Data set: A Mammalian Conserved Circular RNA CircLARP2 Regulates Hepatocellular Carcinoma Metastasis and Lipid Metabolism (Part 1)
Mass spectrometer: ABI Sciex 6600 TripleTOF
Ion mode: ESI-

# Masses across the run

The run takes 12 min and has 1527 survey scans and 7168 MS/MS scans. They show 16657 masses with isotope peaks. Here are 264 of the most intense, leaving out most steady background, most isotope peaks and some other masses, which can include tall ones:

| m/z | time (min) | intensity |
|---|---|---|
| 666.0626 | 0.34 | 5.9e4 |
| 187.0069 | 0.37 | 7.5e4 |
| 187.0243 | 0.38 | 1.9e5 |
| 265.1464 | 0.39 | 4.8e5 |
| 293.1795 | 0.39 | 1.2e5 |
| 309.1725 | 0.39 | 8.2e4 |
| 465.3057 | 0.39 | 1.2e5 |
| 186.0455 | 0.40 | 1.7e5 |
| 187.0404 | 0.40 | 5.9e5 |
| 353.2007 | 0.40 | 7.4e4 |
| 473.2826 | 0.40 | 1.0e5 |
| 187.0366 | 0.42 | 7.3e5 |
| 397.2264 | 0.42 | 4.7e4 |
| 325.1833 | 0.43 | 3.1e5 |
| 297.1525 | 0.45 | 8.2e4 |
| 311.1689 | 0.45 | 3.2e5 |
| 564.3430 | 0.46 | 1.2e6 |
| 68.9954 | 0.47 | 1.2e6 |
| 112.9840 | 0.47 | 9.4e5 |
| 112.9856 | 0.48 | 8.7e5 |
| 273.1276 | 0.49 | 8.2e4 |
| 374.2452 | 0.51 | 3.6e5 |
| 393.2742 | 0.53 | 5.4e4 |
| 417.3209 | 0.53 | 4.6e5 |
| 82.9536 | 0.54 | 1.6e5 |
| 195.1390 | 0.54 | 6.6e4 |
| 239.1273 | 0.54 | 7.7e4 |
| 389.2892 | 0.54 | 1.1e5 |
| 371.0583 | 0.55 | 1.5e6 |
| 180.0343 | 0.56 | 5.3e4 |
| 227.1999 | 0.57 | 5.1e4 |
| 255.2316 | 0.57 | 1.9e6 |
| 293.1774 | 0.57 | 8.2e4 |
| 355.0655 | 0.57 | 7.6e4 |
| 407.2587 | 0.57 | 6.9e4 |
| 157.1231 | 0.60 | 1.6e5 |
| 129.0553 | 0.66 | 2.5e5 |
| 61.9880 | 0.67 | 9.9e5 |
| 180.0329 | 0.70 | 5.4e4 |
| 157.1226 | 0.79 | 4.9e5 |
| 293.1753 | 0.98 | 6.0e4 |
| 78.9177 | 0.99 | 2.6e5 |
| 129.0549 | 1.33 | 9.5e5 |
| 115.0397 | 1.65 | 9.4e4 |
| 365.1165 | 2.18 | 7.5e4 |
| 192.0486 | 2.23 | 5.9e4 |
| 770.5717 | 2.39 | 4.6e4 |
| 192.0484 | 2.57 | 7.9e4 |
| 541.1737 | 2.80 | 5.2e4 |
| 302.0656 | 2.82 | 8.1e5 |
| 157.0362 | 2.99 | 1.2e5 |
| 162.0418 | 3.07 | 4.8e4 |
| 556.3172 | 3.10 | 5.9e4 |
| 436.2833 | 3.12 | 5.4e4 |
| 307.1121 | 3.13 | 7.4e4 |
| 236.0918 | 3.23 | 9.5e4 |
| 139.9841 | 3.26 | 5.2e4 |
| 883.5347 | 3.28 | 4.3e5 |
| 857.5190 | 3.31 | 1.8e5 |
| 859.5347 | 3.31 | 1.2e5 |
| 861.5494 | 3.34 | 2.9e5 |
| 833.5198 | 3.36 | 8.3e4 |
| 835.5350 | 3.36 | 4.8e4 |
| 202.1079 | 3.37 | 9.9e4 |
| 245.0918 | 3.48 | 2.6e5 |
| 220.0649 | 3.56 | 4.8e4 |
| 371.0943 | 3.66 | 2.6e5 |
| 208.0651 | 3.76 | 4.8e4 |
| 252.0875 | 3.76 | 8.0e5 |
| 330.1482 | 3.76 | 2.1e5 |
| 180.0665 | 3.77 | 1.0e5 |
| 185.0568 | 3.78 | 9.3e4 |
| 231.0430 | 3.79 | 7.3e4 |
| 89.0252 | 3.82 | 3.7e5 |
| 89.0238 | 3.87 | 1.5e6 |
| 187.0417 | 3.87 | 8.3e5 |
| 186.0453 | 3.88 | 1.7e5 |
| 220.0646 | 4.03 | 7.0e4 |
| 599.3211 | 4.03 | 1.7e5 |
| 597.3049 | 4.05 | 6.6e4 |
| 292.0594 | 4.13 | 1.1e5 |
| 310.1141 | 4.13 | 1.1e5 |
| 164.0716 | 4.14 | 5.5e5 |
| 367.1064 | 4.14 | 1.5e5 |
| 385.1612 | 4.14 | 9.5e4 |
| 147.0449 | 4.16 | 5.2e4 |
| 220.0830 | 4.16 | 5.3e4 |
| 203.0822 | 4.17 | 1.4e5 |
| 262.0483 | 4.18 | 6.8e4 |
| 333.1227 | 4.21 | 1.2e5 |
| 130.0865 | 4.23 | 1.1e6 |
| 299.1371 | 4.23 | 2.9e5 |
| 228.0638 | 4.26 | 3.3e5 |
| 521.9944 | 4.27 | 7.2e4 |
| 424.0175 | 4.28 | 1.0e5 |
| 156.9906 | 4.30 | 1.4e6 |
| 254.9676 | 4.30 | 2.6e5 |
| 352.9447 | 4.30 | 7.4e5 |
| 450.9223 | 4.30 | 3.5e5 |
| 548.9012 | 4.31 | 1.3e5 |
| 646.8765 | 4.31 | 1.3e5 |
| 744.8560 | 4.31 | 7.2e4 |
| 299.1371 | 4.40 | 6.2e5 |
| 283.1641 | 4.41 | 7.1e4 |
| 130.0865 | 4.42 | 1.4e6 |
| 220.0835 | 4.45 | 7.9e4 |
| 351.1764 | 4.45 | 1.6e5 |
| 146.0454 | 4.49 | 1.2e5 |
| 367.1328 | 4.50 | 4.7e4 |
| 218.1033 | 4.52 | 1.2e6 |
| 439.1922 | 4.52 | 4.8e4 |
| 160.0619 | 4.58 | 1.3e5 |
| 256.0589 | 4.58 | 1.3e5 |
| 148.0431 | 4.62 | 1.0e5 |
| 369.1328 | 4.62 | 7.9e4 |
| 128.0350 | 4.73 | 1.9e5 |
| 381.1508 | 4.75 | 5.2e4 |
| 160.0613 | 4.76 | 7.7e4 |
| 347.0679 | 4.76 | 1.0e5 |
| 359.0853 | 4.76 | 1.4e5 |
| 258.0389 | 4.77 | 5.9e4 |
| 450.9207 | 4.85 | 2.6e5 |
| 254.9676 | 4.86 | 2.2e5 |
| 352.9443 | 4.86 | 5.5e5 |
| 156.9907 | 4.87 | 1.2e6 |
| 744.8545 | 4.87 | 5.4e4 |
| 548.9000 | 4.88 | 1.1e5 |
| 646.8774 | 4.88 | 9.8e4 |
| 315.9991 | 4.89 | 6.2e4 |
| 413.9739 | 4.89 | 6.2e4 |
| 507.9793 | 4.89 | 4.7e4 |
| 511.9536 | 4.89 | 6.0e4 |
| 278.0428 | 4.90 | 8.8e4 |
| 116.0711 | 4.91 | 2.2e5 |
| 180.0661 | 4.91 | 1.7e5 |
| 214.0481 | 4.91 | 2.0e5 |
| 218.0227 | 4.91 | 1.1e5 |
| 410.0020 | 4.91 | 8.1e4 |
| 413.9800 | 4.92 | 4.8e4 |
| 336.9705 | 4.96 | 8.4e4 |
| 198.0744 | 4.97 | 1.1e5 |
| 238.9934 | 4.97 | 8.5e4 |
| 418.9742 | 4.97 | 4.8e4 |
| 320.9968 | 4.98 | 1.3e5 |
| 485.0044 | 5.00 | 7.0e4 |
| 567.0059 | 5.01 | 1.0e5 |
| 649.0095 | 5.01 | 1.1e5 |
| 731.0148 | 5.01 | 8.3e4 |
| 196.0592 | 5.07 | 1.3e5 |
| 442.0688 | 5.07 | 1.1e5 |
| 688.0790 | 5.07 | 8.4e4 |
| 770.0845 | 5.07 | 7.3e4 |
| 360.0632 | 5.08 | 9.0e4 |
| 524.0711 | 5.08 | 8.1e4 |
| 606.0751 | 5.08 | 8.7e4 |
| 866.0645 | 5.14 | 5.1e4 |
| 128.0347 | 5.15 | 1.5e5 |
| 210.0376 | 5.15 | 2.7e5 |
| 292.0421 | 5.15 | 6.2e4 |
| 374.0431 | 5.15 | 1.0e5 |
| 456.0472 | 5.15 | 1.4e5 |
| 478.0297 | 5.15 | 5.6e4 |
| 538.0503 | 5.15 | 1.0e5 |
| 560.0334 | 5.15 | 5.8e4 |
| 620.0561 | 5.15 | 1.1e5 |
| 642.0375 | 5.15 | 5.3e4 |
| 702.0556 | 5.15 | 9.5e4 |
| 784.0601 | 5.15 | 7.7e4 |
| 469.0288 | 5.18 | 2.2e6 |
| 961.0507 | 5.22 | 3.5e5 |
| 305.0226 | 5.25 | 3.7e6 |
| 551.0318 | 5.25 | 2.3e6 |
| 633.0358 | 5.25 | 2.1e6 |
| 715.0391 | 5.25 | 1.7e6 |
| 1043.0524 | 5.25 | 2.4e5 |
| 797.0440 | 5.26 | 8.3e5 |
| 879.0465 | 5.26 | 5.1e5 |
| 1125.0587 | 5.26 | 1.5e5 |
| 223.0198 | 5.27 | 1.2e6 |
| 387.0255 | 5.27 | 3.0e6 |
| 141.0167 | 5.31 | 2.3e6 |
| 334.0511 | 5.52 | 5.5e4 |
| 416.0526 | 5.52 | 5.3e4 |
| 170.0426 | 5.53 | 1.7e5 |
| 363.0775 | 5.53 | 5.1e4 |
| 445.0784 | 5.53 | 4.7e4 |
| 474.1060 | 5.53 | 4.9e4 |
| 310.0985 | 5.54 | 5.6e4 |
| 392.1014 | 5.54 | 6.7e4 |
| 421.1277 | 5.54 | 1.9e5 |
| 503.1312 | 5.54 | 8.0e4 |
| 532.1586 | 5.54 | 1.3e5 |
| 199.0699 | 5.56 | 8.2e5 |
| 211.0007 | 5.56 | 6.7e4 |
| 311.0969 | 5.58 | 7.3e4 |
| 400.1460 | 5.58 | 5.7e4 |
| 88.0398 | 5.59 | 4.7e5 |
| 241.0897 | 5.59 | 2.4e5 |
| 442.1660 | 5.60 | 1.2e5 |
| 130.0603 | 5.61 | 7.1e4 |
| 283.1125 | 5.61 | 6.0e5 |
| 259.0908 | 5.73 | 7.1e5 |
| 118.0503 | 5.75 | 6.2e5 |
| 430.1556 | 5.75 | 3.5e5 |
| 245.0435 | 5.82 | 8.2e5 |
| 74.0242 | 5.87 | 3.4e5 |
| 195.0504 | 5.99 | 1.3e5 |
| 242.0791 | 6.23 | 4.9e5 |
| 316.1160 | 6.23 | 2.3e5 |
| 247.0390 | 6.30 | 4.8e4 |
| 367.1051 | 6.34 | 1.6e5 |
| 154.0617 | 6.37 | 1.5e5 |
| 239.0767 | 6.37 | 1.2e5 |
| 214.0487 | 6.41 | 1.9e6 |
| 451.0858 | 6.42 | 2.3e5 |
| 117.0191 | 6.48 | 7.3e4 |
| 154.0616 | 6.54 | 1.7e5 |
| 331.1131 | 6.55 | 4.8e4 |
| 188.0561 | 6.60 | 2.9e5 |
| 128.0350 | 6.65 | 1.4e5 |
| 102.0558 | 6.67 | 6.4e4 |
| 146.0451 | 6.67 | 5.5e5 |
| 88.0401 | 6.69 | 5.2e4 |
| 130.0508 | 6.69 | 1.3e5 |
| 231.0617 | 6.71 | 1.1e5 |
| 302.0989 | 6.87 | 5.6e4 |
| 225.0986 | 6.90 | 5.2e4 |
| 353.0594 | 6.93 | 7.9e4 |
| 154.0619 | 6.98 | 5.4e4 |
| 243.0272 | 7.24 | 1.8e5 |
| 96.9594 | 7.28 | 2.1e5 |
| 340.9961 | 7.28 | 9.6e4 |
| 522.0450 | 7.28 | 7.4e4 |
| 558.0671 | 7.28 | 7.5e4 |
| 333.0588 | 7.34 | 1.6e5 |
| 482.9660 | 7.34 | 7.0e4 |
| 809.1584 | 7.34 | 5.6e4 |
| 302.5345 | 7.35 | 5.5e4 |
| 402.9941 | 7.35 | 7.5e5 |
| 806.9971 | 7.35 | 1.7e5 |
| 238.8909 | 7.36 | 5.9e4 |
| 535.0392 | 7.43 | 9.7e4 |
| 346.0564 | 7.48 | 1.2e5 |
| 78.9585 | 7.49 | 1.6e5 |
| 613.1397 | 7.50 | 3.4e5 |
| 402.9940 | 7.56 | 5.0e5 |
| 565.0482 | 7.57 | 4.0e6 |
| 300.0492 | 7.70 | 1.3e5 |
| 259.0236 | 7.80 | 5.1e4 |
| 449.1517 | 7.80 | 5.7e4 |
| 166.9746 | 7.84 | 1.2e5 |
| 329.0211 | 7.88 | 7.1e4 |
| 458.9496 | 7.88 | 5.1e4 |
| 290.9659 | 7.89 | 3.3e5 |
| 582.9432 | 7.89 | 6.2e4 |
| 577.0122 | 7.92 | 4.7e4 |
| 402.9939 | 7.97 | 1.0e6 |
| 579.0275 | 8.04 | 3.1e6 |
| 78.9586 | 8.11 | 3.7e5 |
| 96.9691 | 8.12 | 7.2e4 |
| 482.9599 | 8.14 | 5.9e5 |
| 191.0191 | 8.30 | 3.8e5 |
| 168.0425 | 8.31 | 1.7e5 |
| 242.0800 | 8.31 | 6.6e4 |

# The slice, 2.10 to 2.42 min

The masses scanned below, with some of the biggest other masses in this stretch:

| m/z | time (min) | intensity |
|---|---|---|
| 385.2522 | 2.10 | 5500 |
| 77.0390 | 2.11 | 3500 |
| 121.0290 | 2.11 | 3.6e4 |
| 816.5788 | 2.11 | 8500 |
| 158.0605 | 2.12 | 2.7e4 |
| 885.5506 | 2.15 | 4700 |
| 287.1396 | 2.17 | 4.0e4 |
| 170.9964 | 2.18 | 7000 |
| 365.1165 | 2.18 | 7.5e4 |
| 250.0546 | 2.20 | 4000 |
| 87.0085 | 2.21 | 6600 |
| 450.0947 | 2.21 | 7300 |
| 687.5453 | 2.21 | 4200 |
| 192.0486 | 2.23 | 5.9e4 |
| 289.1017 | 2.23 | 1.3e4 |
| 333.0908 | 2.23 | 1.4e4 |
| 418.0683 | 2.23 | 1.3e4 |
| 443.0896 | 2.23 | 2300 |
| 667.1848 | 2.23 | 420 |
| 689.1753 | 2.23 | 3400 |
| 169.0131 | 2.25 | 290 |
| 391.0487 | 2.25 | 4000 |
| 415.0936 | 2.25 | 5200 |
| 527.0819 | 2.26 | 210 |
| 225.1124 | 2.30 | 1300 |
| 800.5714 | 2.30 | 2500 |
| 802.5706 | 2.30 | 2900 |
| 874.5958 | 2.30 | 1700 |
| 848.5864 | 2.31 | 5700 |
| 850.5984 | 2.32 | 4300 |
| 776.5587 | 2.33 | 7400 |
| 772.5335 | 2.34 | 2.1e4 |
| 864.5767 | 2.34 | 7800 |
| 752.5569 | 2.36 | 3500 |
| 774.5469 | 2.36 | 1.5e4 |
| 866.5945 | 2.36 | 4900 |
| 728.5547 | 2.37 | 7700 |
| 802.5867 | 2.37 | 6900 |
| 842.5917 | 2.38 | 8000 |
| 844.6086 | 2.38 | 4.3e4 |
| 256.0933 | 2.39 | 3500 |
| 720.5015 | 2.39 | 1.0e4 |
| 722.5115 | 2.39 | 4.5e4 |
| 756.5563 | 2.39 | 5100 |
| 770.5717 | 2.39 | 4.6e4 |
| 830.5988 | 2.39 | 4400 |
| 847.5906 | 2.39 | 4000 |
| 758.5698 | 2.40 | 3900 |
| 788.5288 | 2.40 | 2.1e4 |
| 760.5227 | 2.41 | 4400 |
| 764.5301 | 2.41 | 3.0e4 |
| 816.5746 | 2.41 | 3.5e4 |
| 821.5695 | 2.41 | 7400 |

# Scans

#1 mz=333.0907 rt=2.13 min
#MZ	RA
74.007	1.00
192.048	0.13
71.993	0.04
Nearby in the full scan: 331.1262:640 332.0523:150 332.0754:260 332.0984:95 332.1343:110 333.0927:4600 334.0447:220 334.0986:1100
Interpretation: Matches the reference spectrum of Penicillin G. Formula C16H18N2O4S, ion [M-H]-, structure CC1(C)SC2C(N=C(O)Cc3ccccc3)C(=O)N2C1C(=O)O. Stereochemistry is not determined.
Assigned peaks: 74.007 C2H4NS- | 192.048 C10H10NOS- (loss of C6H7NO3)

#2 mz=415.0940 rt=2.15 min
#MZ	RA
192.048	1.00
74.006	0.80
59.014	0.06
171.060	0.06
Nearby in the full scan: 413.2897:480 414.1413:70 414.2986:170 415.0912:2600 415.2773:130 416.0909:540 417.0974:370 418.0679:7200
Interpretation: Elutes with scan 1, and the two masses fit one molecule, C16H18N2O4S, as [M-H]- there and [M-H+CH3COONa]- here. From this scan alone: By mass alone: 59.014 C2H3O2-. Formula candidates: C15H19N4O8S-, score 0.24.

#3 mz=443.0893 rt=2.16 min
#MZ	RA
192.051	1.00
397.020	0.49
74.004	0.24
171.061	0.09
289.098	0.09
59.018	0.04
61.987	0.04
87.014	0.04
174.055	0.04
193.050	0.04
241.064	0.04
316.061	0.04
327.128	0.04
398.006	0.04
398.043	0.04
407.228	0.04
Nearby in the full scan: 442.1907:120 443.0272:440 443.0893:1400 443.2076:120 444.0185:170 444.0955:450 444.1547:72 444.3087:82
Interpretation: Formula candidates: C16H19N4O9S-, score 0.17.

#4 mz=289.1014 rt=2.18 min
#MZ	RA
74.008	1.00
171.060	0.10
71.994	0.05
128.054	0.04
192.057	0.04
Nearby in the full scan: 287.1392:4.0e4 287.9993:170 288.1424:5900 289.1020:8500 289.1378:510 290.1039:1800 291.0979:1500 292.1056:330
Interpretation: C15H17N2O2S-; most likely C15H18N2O2S as [M-H]-. No structure assigned. Estimated probability 0.96.
Candidates for C15H18N2O2S [M-H]-, with the chance of each: 0.20 CC1(C)CN2C(=O)C(NC(=O)Cc3ccccc3)C2S1 (in silico) | 0.80 not listed
Assigned peaks: 74.008 C2H4NS- | 128.054 C6H10NS- (loss of C9H7NO2) | 171.060 C7H11N2OS- (loss of C8H6O)

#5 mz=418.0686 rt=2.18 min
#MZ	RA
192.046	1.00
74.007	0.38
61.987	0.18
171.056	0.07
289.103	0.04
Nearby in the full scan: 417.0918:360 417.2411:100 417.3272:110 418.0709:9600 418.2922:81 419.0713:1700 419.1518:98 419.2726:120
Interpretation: Formula candidates: C16H15F3N3O5S-, score 0.35.

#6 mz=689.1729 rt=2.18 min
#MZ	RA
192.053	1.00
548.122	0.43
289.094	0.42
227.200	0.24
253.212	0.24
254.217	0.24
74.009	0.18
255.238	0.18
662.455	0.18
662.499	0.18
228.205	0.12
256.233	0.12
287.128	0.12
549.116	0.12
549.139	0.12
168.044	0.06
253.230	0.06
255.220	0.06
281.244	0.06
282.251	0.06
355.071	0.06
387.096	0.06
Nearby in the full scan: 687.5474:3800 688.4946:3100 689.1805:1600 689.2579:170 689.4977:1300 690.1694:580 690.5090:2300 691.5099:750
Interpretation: Ion formula C32H34N4NaO8S2-; adduct and structure open. Another ion of the same compound would help confirm this. Estimated probability 0.91.

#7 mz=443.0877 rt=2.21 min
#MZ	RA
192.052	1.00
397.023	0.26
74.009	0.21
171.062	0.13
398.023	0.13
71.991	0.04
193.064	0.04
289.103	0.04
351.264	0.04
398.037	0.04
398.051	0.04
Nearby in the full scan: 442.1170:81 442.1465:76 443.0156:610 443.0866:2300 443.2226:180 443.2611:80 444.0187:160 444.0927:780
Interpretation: Formula candidates: C16H19N4O9S-, score 0.21.

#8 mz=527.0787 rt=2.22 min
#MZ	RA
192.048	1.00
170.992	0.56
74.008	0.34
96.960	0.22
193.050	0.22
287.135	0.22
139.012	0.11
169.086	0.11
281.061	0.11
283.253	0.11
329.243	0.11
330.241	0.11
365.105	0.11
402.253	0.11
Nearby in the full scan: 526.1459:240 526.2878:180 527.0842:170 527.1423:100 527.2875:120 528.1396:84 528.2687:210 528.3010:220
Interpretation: Formula candidates: C16H25N4O10P2S-, score 0.13.

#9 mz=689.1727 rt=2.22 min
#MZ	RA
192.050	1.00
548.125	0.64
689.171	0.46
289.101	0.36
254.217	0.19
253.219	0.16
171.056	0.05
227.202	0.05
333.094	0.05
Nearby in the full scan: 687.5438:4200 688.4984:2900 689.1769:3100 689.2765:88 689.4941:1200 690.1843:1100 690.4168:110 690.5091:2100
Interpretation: Ion formula C32H34N4NaO8S2-; adduct and structure open. Another ion of the same compound would help confirm this. Estimated probability 0.95.

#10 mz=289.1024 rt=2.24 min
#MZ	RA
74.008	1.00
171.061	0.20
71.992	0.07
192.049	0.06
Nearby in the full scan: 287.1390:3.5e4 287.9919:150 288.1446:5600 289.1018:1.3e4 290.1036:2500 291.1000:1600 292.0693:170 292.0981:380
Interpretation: C15H17N2O2S-; most likely C15H18N2O2S as [M-H]-. No structure assigned. Estimated probability 0.99.
Candidates for C15H18N2O2S [M-H]-, with the chance of each: 0.20 CC1(C)CN2C(=O)C(NC(=O)Cc3ccccc3)C2S1 (in silico) | 0.80 not listed
Assigned peaks: 71.992 C2H2NS- | 74.008 C2H4NS- | 192.049 C10H10NOS- (loss of C5H7NO)

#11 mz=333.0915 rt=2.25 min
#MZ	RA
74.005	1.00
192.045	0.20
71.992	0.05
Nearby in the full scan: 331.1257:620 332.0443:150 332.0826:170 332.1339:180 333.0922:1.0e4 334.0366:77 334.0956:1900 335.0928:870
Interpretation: Neutral formula C16H18N2O4S ([M-H]-); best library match Penicillin G, SMILES CC1(C)SC2C(N=C(O)Cc3ccccc3)C(=O)N2C1C(=O)O.
Assigned peaks: 71.992 C2H2NS-

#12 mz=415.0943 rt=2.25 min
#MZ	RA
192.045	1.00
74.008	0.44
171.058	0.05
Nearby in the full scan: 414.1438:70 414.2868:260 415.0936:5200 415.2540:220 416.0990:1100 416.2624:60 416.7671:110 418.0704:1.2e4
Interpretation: Comes out with scan 1, and together they fit one molecule, C16H18N2O4S, as [M-H]- there and [M-H+CH3COONa]- here. Without that clue: Formula candidates: C15H19N4O8S-, score 0.37.

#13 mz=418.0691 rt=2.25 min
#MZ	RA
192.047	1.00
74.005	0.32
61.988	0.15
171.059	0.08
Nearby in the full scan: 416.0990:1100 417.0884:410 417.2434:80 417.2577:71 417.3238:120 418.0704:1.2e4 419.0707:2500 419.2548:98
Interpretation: Formula candidates: C16H15F3N3O5S-, score 0.40.

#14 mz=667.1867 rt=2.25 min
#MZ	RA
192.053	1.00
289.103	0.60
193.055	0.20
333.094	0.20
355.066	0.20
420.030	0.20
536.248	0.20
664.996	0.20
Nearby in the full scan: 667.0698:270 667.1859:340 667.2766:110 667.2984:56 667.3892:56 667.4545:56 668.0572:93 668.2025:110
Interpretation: Ion formula C32H35N4O8S2-; adduct and structure open. Estimated probability 0.98.
Assigned peaks: 192.053 C7H14NOS2-

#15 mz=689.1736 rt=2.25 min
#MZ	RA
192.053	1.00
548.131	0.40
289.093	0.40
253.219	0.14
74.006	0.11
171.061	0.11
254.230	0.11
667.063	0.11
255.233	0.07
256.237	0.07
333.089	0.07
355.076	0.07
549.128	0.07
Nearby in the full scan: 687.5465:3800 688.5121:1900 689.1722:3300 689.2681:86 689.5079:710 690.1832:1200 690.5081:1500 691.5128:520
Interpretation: Ion formula C32H34N4NaO8S2-; adduct and structure open. Another ion of the same compound would help confirm this. Estimated probability 0.96.
Assigned peaks: 74.006 C2H4NS- | 171.061 C3H11N2O6-

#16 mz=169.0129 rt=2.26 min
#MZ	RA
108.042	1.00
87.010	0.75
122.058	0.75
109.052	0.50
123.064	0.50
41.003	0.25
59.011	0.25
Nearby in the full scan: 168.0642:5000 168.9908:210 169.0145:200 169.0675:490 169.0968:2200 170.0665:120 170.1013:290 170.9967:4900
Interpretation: Tentative composition C7H5O5-. May be an in-source fragment. Some main peaks are unassigned, so the spectrum may be mixed. The spectrum may be mixed.

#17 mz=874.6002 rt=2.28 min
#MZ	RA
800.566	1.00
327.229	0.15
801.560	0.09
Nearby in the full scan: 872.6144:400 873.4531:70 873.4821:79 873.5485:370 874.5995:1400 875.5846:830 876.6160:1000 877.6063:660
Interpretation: Tentative composition C50H85NO9P-.

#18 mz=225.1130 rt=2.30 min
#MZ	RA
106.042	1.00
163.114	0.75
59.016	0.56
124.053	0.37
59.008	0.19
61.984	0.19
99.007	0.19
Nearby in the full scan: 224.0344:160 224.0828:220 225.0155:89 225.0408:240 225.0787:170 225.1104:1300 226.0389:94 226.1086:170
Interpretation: C12H17O4-; most likely C12H18O4 as [M-H]-. No structure assigned. Estimated probability 0.70.
Assigned peaks: 163.114 C11H15O- (loss of CH2O3)

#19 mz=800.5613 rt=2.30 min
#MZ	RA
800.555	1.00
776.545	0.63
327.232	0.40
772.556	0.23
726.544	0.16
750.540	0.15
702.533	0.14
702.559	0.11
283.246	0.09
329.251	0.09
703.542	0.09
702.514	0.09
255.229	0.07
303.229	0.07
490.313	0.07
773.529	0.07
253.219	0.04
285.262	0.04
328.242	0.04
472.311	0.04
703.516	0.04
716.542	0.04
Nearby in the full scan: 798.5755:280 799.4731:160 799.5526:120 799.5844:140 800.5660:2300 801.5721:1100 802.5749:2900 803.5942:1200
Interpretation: Tentative composition C47H79NO7P-. This scan alone may not settle the call.

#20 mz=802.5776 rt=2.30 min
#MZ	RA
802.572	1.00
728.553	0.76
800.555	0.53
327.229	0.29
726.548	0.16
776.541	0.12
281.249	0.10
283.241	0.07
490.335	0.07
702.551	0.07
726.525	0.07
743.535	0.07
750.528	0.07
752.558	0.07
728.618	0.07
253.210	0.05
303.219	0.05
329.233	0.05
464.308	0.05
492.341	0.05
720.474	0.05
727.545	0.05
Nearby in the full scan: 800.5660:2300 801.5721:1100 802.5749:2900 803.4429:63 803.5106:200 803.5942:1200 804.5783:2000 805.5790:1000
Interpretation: Tentative composition C47H81NO7P-. This scan alone may not settle the call.

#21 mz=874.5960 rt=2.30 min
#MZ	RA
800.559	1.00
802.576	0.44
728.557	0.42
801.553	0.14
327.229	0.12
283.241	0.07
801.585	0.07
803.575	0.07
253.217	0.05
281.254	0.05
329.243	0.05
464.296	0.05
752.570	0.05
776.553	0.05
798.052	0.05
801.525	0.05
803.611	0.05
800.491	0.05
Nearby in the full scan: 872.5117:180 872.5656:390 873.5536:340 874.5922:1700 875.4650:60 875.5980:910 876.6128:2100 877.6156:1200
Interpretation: Likely the lipid PC O-40:8 (C48H82NO7P, [M+CH3COO]-). This scan alone may not settle the call. Estimated probability 0.81.
Assigned peaks: 253.217 C16H29O2- | 283.241 C21H31- | 327.229 C15H36O5P- | 776.553 C45H79NO7P- (loss of C5H6O2) | 800.559 C47H79NO7P- (loss of C3H6O2) | 802.576 C47H81NO7P- (loss of C3H4O2)

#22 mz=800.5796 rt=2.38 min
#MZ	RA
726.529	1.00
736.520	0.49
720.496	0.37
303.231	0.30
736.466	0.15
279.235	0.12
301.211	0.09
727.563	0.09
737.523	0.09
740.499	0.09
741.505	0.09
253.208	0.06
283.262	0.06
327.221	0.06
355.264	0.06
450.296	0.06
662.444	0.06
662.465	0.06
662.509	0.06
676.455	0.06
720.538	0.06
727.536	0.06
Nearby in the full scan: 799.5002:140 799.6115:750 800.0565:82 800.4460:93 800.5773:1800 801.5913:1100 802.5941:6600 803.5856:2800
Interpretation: Tentative composition C44H83NO9P-. This scan alone may not settle the call.

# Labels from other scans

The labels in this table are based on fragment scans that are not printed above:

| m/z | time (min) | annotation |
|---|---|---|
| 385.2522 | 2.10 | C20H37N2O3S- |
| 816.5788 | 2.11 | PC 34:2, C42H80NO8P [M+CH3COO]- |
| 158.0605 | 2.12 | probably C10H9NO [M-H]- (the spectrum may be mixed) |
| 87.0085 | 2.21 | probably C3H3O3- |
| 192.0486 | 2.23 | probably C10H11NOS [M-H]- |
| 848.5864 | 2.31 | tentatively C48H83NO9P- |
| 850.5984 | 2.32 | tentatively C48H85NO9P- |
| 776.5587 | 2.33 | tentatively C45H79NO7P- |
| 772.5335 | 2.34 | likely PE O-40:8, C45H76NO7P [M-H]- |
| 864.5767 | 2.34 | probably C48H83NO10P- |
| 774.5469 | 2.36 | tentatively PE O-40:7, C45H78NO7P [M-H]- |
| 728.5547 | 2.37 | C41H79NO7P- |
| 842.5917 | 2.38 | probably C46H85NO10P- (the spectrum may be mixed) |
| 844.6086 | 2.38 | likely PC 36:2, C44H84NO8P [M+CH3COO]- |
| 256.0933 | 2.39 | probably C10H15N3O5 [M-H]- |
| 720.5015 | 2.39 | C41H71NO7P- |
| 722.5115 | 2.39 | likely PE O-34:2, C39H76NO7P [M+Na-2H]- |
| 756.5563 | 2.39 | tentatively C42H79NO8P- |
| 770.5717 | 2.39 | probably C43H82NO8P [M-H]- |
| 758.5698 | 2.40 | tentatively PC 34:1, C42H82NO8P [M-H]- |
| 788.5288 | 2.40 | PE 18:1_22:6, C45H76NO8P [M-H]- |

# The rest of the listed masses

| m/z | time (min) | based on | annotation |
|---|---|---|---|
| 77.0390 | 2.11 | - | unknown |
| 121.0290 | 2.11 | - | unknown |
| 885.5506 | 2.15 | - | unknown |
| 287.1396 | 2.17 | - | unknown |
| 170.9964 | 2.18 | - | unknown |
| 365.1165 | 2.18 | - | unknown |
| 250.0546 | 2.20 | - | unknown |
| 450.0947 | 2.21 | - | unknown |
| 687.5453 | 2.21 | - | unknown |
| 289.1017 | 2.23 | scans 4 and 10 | probably C15H18N2O2S [M-H]- |
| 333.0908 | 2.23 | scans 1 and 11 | putatively Penicillin G, C16H18N2O4S [M-H]- |
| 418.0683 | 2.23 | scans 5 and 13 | unknown |
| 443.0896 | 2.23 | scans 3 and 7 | unknown |
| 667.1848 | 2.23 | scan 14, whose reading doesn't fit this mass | unknown |
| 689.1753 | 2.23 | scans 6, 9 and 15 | probably C32H34N4NaO8S2- |
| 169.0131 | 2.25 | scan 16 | tentatively C7H5O5- (the spectrum may be mixed) |
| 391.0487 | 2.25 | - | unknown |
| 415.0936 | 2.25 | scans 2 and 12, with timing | probably [M-H+CH3COONa]- of the molecule that gives 333.0908 (putatively Penicillin G) |
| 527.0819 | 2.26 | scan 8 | unknown |
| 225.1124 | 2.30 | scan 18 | probably C12H18O4 [M-H]- |
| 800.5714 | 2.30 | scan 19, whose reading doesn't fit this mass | unknown |
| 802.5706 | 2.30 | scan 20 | tentatively C47H81NO7P- |
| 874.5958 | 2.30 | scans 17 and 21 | likely PC O-40:8, C48H82NO7P [M+CH3COO]- |
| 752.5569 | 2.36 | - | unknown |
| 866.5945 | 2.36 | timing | probably [M-H+CH3COONa]- of the molecule that gives 844.6086 (likely PC 36:2) |
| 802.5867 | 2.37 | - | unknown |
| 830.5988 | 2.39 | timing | probably [M+HCOO]- of the molecule that gives 844.6086 (likely PC 36:2) |
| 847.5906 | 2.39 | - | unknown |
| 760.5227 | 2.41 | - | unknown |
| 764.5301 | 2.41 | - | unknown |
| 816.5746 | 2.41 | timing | probably [M+HCOO]- of the molecule that gives 770.5717 (C43H82NO8P) |
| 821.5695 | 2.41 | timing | probably [M+NO3]- of the molecule that gives 758.5698 (tentatively PC 34:1) |

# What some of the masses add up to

- At 2.23 min, 2 masses probably come from one molecule, putatively Penicillin G (C16H18N2O4S): 333.0908 [M-H]- and 415.0936 [M-H+CH3COONa]-.
- At 2.38 min, 3 masses probably come from one molecule, likely PC 36:2 (C44H84NO8P): 844.6086 [M+CH3COO]-, 830.5988 [M+HCOO]- and 866.5945 [M-H+CH3COONa]-.
- At 2.39 min, 2 masses probably come from one molecule, C43H82NO8P: 770.5717 [M-H]- and 816.5746 [M+HCOO]-.
- At 2.40 min, 2 masses probably come from one molecule, tentatively PC 34:1 (C42H82NO8P): 758.5698 [M-H]- and 821.5695 [M+NO3]-.